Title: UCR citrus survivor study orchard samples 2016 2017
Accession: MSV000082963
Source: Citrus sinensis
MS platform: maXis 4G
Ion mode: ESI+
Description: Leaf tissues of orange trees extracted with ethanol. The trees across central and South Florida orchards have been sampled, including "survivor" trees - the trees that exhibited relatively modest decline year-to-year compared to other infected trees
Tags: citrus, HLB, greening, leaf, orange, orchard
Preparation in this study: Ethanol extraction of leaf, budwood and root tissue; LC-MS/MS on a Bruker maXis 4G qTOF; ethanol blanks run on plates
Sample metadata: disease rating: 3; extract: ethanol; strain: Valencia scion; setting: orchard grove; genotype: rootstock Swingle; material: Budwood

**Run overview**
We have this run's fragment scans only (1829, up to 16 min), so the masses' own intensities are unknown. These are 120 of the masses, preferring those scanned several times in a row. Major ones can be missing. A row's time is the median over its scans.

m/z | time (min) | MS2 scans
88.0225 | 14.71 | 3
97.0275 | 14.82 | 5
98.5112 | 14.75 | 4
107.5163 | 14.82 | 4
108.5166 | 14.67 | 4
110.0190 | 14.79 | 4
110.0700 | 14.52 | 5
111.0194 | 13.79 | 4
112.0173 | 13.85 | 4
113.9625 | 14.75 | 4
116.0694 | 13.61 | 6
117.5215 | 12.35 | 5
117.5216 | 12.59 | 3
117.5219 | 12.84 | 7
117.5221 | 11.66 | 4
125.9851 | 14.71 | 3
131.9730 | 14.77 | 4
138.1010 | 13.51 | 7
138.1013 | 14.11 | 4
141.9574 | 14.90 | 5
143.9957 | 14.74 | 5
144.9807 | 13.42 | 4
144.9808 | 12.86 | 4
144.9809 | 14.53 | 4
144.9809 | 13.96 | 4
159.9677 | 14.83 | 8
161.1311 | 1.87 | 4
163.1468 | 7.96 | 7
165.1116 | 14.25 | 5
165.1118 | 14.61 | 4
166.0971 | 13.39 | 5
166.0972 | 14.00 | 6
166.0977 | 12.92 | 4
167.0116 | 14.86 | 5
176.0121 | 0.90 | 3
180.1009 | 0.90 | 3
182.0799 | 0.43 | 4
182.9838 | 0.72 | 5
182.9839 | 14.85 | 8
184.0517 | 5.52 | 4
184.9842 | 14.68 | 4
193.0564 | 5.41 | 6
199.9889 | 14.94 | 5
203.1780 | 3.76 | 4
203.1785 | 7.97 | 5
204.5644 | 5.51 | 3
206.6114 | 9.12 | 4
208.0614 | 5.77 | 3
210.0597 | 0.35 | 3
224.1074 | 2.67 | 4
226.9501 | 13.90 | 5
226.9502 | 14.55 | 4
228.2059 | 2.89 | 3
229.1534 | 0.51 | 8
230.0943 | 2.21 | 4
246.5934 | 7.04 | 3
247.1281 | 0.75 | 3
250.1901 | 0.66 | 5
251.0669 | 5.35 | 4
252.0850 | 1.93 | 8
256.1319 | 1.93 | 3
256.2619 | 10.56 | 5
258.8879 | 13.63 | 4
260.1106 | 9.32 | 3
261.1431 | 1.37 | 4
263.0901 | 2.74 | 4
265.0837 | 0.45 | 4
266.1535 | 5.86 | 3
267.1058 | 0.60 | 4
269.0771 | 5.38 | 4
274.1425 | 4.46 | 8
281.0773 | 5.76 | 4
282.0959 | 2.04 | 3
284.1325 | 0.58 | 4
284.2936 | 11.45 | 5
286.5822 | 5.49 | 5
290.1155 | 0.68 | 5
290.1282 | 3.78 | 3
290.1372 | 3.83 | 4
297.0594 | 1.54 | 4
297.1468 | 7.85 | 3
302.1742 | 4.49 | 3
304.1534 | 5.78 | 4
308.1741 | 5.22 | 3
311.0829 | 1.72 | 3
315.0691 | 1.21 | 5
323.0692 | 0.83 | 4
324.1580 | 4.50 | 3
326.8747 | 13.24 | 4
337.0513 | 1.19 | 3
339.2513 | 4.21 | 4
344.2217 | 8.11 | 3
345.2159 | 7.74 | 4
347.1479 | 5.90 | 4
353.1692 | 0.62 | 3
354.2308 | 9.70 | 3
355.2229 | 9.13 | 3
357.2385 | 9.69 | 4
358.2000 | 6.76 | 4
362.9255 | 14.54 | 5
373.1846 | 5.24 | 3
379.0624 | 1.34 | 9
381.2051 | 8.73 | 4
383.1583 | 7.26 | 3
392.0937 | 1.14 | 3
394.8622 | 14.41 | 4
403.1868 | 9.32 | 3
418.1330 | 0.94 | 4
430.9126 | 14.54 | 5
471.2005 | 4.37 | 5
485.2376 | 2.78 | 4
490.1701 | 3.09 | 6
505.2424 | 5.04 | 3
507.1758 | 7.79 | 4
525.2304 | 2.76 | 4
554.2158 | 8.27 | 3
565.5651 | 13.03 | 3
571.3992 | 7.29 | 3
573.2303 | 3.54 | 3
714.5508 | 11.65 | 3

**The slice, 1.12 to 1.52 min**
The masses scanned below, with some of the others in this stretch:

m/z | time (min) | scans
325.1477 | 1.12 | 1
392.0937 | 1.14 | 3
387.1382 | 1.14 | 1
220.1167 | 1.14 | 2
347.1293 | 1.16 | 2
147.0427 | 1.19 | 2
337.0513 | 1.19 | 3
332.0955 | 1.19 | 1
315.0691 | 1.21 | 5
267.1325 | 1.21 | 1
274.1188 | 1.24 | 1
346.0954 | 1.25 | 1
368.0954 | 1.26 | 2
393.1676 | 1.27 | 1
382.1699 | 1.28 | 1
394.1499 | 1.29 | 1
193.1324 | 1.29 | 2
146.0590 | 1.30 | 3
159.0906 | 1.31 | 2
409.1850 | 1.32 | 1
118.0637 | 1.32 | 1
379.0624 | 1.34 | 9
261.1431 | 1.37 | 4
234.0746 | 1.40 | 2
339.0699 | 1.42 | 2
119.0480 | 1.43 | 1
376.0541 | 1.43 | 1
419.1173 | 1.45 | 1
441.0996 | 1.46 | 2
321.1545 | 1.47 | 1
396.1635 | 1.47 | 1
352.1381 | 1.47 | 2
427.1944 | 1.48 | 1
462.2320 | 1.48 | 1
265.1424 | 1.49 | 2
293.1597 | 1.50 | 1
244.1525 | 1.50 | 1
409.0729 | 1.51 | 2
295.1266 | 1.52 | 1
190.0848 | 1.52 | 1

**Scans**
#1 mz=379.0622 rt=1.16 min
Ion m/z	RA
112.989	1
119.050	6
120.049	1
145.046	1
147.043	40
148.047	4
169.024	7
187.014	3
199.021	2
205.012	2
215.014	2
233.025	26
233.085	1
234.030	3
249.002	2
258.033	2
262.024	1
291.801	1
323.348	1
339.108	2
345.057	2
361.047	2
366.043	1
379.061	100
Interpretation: [M+Na]+ of C15H16O10; best candidate, uncertain: Coumaroyl + C6H9O8, O=C(C=Cc1ccc(O)cc1)OC(C(=O)O)C(O)C(O)C(O)C(=O)O.
Peak formulas, by exact mass:
- m/z 147.043 C9H7O2+
- m/z 169.024 C9H6NaO2+
- m/z 215.014 C6H8NaO7+
- m/z 233.025 C6H10NaO8+
- m/z 379.061 C15H16NaO10+ precursor
Chance of each structure for C15H16O10 [M+Na]+:
- Coumaroyl + C6H9O8, O=C(C=Cc1ccc(O)cc1)OC(C(=O)O)C(O)C(O)C(O)C(=O)O (0.63)
- other (0.37)

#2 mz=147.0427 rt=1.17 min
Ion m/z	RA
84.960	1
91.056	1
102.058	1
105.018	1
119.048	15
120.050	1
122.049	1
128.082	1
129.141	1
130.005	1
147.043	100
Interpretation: Best ion formula, uncertain: C9H7O2+. This scan alone may not settle the call.
Peak formulas, by exact mass:
- m/z 119.048 C8H7O+ (CO lost)
- m/z 147.043 C9H7O2+ precursor

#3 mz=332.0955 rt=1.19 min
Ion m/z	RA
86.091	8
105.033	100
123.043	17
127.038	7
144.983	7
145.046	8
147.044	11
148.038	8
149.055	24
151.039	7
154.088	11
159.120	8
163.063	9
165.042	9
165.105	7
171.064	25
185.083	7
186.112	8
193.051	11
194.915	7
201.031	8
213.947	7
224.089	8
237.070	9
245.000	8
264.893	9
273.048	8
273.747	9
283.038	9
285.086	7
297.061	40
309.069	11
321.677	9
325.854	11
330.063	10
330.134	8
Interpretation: C13H18NO9+; most likely C13H14O9 as [M+NH4]+. No structure assigned. This scan alone may not settle the call.
Peak formulas, by exact mass:
- m/z 105.033 C7H5O+
- m/z 123.043 C7H7O2+
- m/z 127.038 C6H7O3+
- m/z 147.044 C9H7O2+
- m/z 151.039 C8H7O3+
- m/z 171.064 C8H11O4+
- m/z 186.112 C9H16NO3+
- m/z 224.089 C11H14NO4+
Chance of each structure for C13H14O9 [M+NH4]+:
- 2-benzoyloxy-3,4,5-trihydroxyhexanedioic acid, O=C(OC(C(=O)O)C(O)C(O)C(O)C(=O)O)c1ccccc1 (0.40)
- O=C(OC(C(O)C(=O)O)C(O)C(O)C(=O)O)c1ccccc1 (in silico) (0.03)
- other (0.57)

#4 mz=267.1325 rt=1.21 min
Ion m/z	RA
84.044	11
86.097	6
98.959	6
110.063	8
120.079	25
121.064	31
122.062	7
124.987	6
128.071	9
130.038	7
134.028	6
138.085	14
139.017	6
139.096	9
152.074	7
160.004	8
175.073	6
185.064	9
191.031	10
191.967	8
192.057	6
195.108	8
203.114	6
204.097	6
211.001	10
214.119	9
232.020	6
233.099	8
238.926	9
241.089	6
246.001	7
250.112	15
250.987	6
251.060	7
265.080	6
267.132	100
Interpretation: Composition C13H19N2O4+; not identified further. This scan alone may not settle the call.

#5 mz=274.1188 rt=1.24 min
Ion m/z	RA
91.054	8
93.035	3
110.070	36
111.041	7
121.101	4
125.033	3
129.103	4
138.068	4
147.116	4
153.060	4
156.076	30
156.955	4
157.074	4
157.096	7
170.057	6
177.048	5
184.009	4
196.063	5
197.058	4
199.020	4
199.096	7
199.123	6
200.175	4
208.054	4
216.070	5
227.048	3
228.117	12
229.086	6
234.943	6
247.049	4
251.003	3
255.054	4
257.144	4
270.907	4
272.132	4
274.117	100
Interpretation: Tentatively O=C(Cc1ccccc1)NC(Cc1cnc[nH]1)C(=O)O or a related isomer (C14H15N3O3, [M+H]+). Class: Carboxylic acids and derivatives.
Peak formulas, by exact mass:
- m/z 91.054 C7H7+
- m/z 110.070 C5H8N3+
- m/z 121.101 C9H13+
- m/z 125.033 C5H5N2O2+
- m/z 147.116 C11H15+
- m/z 156.076 C6H10N3O2+
- m/z 157.074 C10H9N2+
- m/z 197.058 C13H9O2+ (CH7N3O lost)
- m/z 199.123 C13H15N2+ (CHNO3 lost)
- m/z 274.117 C14H16N3O3+ precursor
Chance of each structure for C14H15N3O3 [M+H]+:
- O=C(Cc1ccccc1)NC(Cc1cnc[nH]1)C(=O)O (0.34)
- other (0.66)

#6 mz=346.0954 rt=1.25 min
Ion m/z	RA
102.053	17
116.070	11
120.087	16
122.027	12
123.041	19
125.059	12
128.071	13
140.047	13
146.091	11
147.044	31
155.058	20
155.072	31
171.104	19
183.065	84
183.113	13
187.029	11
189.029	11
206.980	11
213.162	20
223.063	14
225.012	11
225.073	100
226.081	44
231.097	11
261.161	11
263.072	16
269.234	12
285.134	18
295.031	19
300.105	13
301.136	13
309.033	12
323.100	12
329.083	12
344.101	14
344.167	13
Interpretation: Best ion formula, uncertain: C14H20NO7S+.
Peak formulas, by exact mass:
- m/z 102.053 C4H8NO2+
- m/z 116.070 C5H10NO2+
- m/z 122.027 C3H8NO2S+
- m/z 125.059 C7H9O2+
- m/z 147.044 C9H7O2+
- m/z 183.065 C9H11O4+
- m/z 223.063 C8H15O5S+
- m/z 225.073 C11H13O5+
- m/z 300.105 C13H18NO7+ (CH2S lost)

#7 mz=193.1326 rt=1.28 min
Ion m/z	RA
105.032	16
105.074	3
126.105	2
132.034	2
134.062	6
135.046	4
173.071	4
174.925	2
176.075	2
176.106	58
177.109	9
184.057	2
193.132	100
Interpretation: [M+H]+ of C11H16N2O; best candidate, uncertain: Aminobutyl benzamide, NCCCCNC(=O)c1ccccc1. Class: Benzene and substituted derivatives. This scan alone may not settle the call.
Peak formulas, by exact mass:
- m/z 105.032 C7H5O+ (C4H12N2 lost)
- m/z 176.106 C11H14NO+ (NH3 lost)
- m/z 193.132 C11H17N2O+ precursor
Chance of each structure for C11H16N2O [M+H]+:
- Aminobutyl benzamide, NCCCCNC(=O)c1ccccc1 (0.63)
- other (0.37)

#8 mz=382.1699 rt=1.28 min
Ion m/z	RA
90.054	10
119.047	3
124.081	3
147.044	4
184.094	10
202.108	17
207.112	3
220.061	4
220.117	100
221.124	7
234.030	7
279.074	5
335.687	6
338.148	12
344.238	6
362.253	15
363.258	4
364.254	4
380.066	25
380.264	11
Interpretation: Tentatively CC(C)(COC1OC(CO)C(O)C(O)C1O)C(O)C(=O)NCCC(=O)O or a related isomer (C15H27NO10, [M+H]+). Class: Fatty Acyls. This scan alone may not settle the call.
Peak formulas, by exact mass:
- m/z 90.054 C3H8NO2+
- m/z 220.117 C9H18NO5+
Chance of each structure for C15H27NO10 [M+H]+:
- CC(C)(COC1OC(CO)C(O)C(O)C1O)C(O)C(=O)NCCC(=O)O (0.21)
- other (0.79)

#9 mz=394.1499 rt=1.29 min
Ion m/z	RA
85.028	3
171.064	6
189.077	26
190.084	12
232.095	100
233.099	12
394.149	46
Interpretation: C19H24NO8+; most likely C19H23NO8 as [M+H]+. No structure assigned. This scan alone may not settle the call.
Peak formulas, by exact mass:
- m/z 171.064 C8H11O4+
- m/z 190.084 C11H12NO2+
- m/z 232.095 C13H14NO3+
- m/z 394.149 C19H24NO8+ precursor

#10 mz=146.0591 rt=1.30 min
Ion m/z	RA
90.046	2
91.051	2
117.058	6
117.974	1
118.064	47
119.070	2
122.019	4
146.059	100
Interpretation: Composition C9H8NO+; not identified further. This scan alone may not settle the call.
Peak formulas, by exact mass:
- m/z 118.064 C8H8N+ (CO lost)
- m/z 146.059 C9H8NO+ precursor

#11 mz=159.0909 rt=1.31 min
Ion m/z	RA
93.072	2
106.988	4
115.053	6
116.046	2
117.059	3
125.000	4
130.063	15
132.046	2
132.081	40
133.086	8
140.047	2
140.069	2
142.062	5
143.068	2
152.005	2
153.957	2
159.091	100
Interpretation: C10H11N2+; most likely C10H10N2 as [M+H]+. No structure assigned. This scan alone may not settle the call.
Peak formulas, by exact mass:
- m/z 115.053 C9H7+ (CH4N2 lost)
- m/z 130.063 C9H8N+ (CH3N lost)
- m/z 132.081 C9H10N+ (HCN lost)
- m/z 159.091 C10H11N2+ precursor
Chance of each structure for C10H10N2 [M+H]+:
- 1,2,3,4-tetrahydropyrrolo[2,3-b]indole, c1ccc2c3c([nH]c2c1)NCC3 (0.13)
- other (0.87)

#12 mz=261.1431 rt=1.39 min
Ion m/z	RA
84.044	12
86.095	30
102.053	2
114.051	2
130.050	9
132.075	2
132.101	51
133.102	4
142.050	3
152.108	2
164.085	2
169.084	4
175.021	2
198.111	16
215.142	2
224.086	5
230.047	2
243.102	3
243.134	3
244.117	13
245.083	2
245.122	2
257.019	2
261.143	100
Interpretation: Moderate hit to gamma-Glutamylleucine, CC(C)CC(N=C(O)CCC(N)C(=O)O)C(=O)O; C11H20N2O5 as [M+H]+. The formula is firmer than the structure.
Peak formulas, by exact mass:
- m/z 84.044 C4H6NO+
- m/z 86.095 C5H12N+
- m/z 102.053 C4H8NO2+
- m/z 130.050 C5H8NO3+
- m/z 132.101 C6H14NO2+
- m/z 142.050 C6H8NO3+
- m/z 169.084 C9H13O3+ (C2H8N2O2 lost)
- m/z 198.111 C10H16NO3+ (CH5NO2 lost)
- m/z 243.134 C11H19N2O4+ (H2O lost)
- m/z 244.117 C11H18NO5+ (NH3 lost)
- m/z 261.143 C11H21N2O5+ precursor

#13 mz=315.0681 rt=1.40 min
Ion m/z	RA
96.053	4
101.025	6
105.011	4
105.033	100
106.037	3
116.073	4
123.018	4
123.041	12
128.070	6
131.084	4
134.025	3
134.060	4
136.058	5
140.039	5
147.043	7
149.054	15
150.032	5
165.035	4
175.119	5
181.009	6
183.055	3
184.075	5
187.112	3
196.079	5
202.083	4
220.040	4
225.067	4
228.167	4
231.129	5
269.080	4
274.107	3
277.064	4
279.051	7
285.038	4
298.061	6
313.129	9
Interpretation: This mass peaks at the same time as that of scan 3, and the two masses fit one molecule, C13H14O9, as [M+NH4]+ there and [M+H]+ here. The ion is then C13H15O9+.
Peak formulas, by exact mass:
- m/z 105.033 C7H5O+
- m/z 131.084 C10H11+
- m/z 147.043 C9H7O2+

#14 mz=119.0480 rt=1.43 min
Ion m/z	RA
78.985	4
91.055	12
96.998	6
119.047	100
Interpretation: Composition C8H7O+; not identified further. This scan alone may not settle the call.

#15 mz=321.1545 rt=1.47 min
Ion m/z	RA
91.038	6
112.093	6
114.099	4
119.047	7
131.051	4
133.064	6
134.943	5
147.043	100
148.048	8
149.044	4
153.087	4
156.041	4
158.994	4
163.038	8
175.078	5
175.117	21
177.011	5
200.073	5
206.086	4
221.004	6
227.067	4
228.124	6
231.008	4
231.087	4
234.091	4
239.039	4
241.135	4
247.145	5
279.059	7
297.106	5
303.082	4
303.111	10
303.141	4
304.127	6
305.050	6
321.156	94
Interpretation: C15H21N4O4+; most likely C15H20N4O4 as [M+H]+. No structure assigned.
Peak formulas, by exact mass:
- m/z 91.038 C3H7O3+
- m/z 133.064 C9H9O+
- m/z 147.043 C9H7O2+
- m/z 149.044 C6H5N4O+
- m/z 153.087 C4H13N2O4+
- m/z 163.038 C9H7O3+
- m/z 175.117 C6H15N4O2+
- m/z 247.145 C14H19N2O2+ (CH2N2O2 lost)
- m/z 303.141 C15H19N4O3+ (H2O lost)
- m/z 304.127 C15H18N3O4+ (NH3 lost)
- m/z 321.156 C15H21N4O4+ precursor
Chance of each structure for C15H20N4O4 [M+H]+:
- N=C(N)NCCCC(NC(=O)C=Cc1ccc(O)cc1)C(=O)O (in silico) (0.11)
- other (0.89)

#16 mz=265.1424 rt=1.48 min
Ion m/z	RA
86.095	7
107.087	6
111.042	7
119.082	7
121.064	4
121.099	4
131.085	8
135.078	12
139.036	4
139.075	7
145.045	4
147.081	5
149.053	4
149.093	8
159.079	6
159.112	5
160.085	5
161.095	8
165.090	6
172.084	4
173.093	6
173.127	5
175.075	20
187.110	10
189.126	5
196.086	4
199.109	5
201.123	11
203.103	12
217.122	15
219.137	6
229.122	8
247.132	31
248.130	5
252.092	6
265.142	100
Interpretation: Mass differences fit H2O to 247.132, CH2O2 to 219.137, C6H10O4 to 119.082. Low-mass fragments fit 131.085 C10H11+, 86.095 C5H12N+. No formula scored well. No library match.

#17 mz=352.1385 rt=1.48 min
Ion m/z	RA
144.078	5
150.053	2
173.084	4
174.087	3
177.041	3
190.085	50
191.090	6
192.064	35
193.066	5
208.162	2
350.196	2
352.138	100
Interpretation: C17H22NO7+; most likely C17H21NO7 as [M+H]+. No structure assigned.
Peak formulas, by exact mass:
- m/z 190.085 C11H12NO2+
- m/z 192.064 C10H10NO3+
- m/z 352.138 C17H22NO7+ precursor
Chance of each structure for C17H21NO7 [M+H]+:
- Cn1c(=O)cc(COC2OC(CO)C(O)C(O)C2O)c2ccccc21 (in silico) (0.09)
- Cn1c(COC2OC(CO)C(O)C(O)C2O)cc(=O)c2ccccc21 (in silico) (0.08)
- other (0.83)

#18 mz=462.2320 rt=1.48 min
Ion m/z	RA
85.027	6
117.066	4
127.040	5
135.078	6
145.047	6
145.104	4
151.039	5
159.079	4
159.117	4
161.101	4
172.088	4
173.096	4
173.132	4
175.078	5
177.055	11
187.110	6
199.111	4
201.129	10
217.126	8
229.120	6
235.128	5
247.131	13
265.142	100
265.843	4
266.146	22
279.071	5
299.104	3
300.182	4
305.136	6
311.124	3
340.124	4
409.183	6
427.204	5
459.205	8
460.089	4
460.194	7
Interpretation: Tentatively dihydrophaseic acid 4-O-glucoside, CC(C=CC1(O)C2(C)COC1(C)CC(OC1OC(CO)C(O)C(O)C1O)C2)=CC(=O)O or a related isomer (C21H32O10, [M+NH4]+). Class: Prenol lipids.
Peak formulas, by exact mass:
- m/z 85.027 C4H5O2+
- m/z 151.039 C8H7O3+
- m/z 173.096 C12H13O+
- m/z 177.055 C10H9O3+
- m/z 187.110 C13H15O+
- m/z 199.111 C14H15O+
- m/z 229.120 C15H17O2+
- m/z 247.131 C15H19O3+
- m/z 265.142 C15H21O4+
- m/z 279.071 C10H15O9+
- m/z 409.183 C21H29O8+ (2 H2O + NH3 lost)

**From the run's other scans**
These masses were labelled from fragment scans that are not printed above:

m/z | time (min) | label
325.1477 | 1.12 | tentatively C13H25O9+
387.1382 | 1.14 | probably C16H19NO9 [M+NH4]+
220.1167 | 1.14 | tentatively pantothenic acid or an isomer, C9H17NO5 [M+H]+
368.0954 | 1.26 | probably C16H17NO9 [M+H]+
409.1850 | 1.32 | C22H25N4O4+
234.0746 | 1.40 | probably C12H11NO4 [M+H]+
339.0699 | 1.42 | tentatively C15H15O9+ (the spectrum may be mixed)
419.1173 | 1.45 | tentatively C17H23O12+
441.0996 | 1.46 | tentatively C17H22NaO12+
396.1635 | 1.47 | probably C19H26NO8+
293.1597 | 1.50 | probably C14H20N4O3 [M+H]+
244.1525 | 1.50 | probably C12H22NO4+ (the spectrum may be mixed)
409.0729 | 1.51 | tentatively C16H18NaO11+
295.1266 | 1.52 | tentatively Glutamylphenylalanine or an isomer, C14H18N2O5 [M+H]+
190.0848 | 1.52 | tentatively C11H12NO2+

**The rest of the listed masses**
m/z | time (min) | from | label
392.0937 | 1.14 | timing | probably [M+Na]+ of the molecule that gives 387.1382 (C16H19NO9)
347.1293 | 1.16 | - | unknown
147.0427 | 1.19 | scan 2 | tentatively C9H7O2+
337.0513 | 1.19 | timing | probably [M+Na]+ of the molecule that gives 332.0955 (C13H14O9)
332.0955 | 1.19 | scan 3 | probably C13H14O9 [M+NH4]+
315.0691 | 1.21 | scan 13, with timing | probably [M+H]+ of the molecule that gives 332.0955 (C13H14O9)
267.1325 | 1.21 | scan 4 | probably C13H19N2O4+
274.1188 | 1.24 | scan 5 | tentatively O=C(Cc1ccccc1)NC(Cc1cnc[nH]1)C(=O)O or an isomer, C14H15N3O3 [M+H]+
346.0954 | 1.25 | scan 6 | tentatively C14H20NO7S+
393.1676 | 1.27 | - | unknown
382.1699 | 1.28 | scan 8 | tentatively CC(C)(COC1OC(CO)C(O)C(O)C1O)C(O)C(=O)NCCC(=O)O or an isomer, C15H27NO10 [M+H]+
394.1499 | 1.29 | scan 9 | probably C19H23NO8 [M+H]+
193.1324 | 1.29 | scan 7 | tentatively Aminobutyl benzamide, C11H16N2O [M+H]+
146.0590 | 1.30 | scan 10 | probably C9H8NO+
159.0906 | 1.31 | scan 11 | probably C10H10N2 [M+H]+
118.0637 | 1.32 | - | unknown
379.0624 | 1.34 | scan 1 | tentatively Coumaroyl + C6H9O8, C15H16O10 [M+Na]+
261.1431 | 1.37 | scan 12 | tentatively gamma-Glutamylleucine or an isomer, C11H20N2O5 [M+H]+
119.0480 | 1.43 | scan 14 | probably C8H7O+
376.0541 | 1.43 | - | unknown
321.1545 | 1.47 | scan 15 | probably C15H20N4O4 [M+H]+
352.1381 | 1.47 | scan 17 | probably C17H21NO7 [M+H]+
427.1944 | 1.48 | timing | probably [M+H-H2O]+ of the molecule that gives 462.2320 (tentatively dihydrophaseic acid 4-O-glucoside or an isomer)
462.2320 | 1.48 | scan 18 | tentatively dihydrophaseic acid 4-O-glucoside or an isomer, C21H32O10 [M+NH4]+
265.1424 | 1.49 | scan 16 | unknown

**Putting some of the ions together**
- At 1.14 min, 2 masses probably come from one molecule, C16H19NO9: 387.1382 [M+NH4]+ and 392.0937 [M+Na]+.
- At 1.19 min, 3 masses probably come from one molecule, C13H14O9: 332.0955 [M+NH4]+, 315.0691 [M+H]+ and 337.0513 [M+Na]+.
- At 1.48 min, 2 masses probably come from one molecule, tentatively dihydrophaseic acid 4-O-glucoside or an isomer (C21H32O10): 462.2320 [M+NH4]+ and 427.1944 [M+H-H2O]+.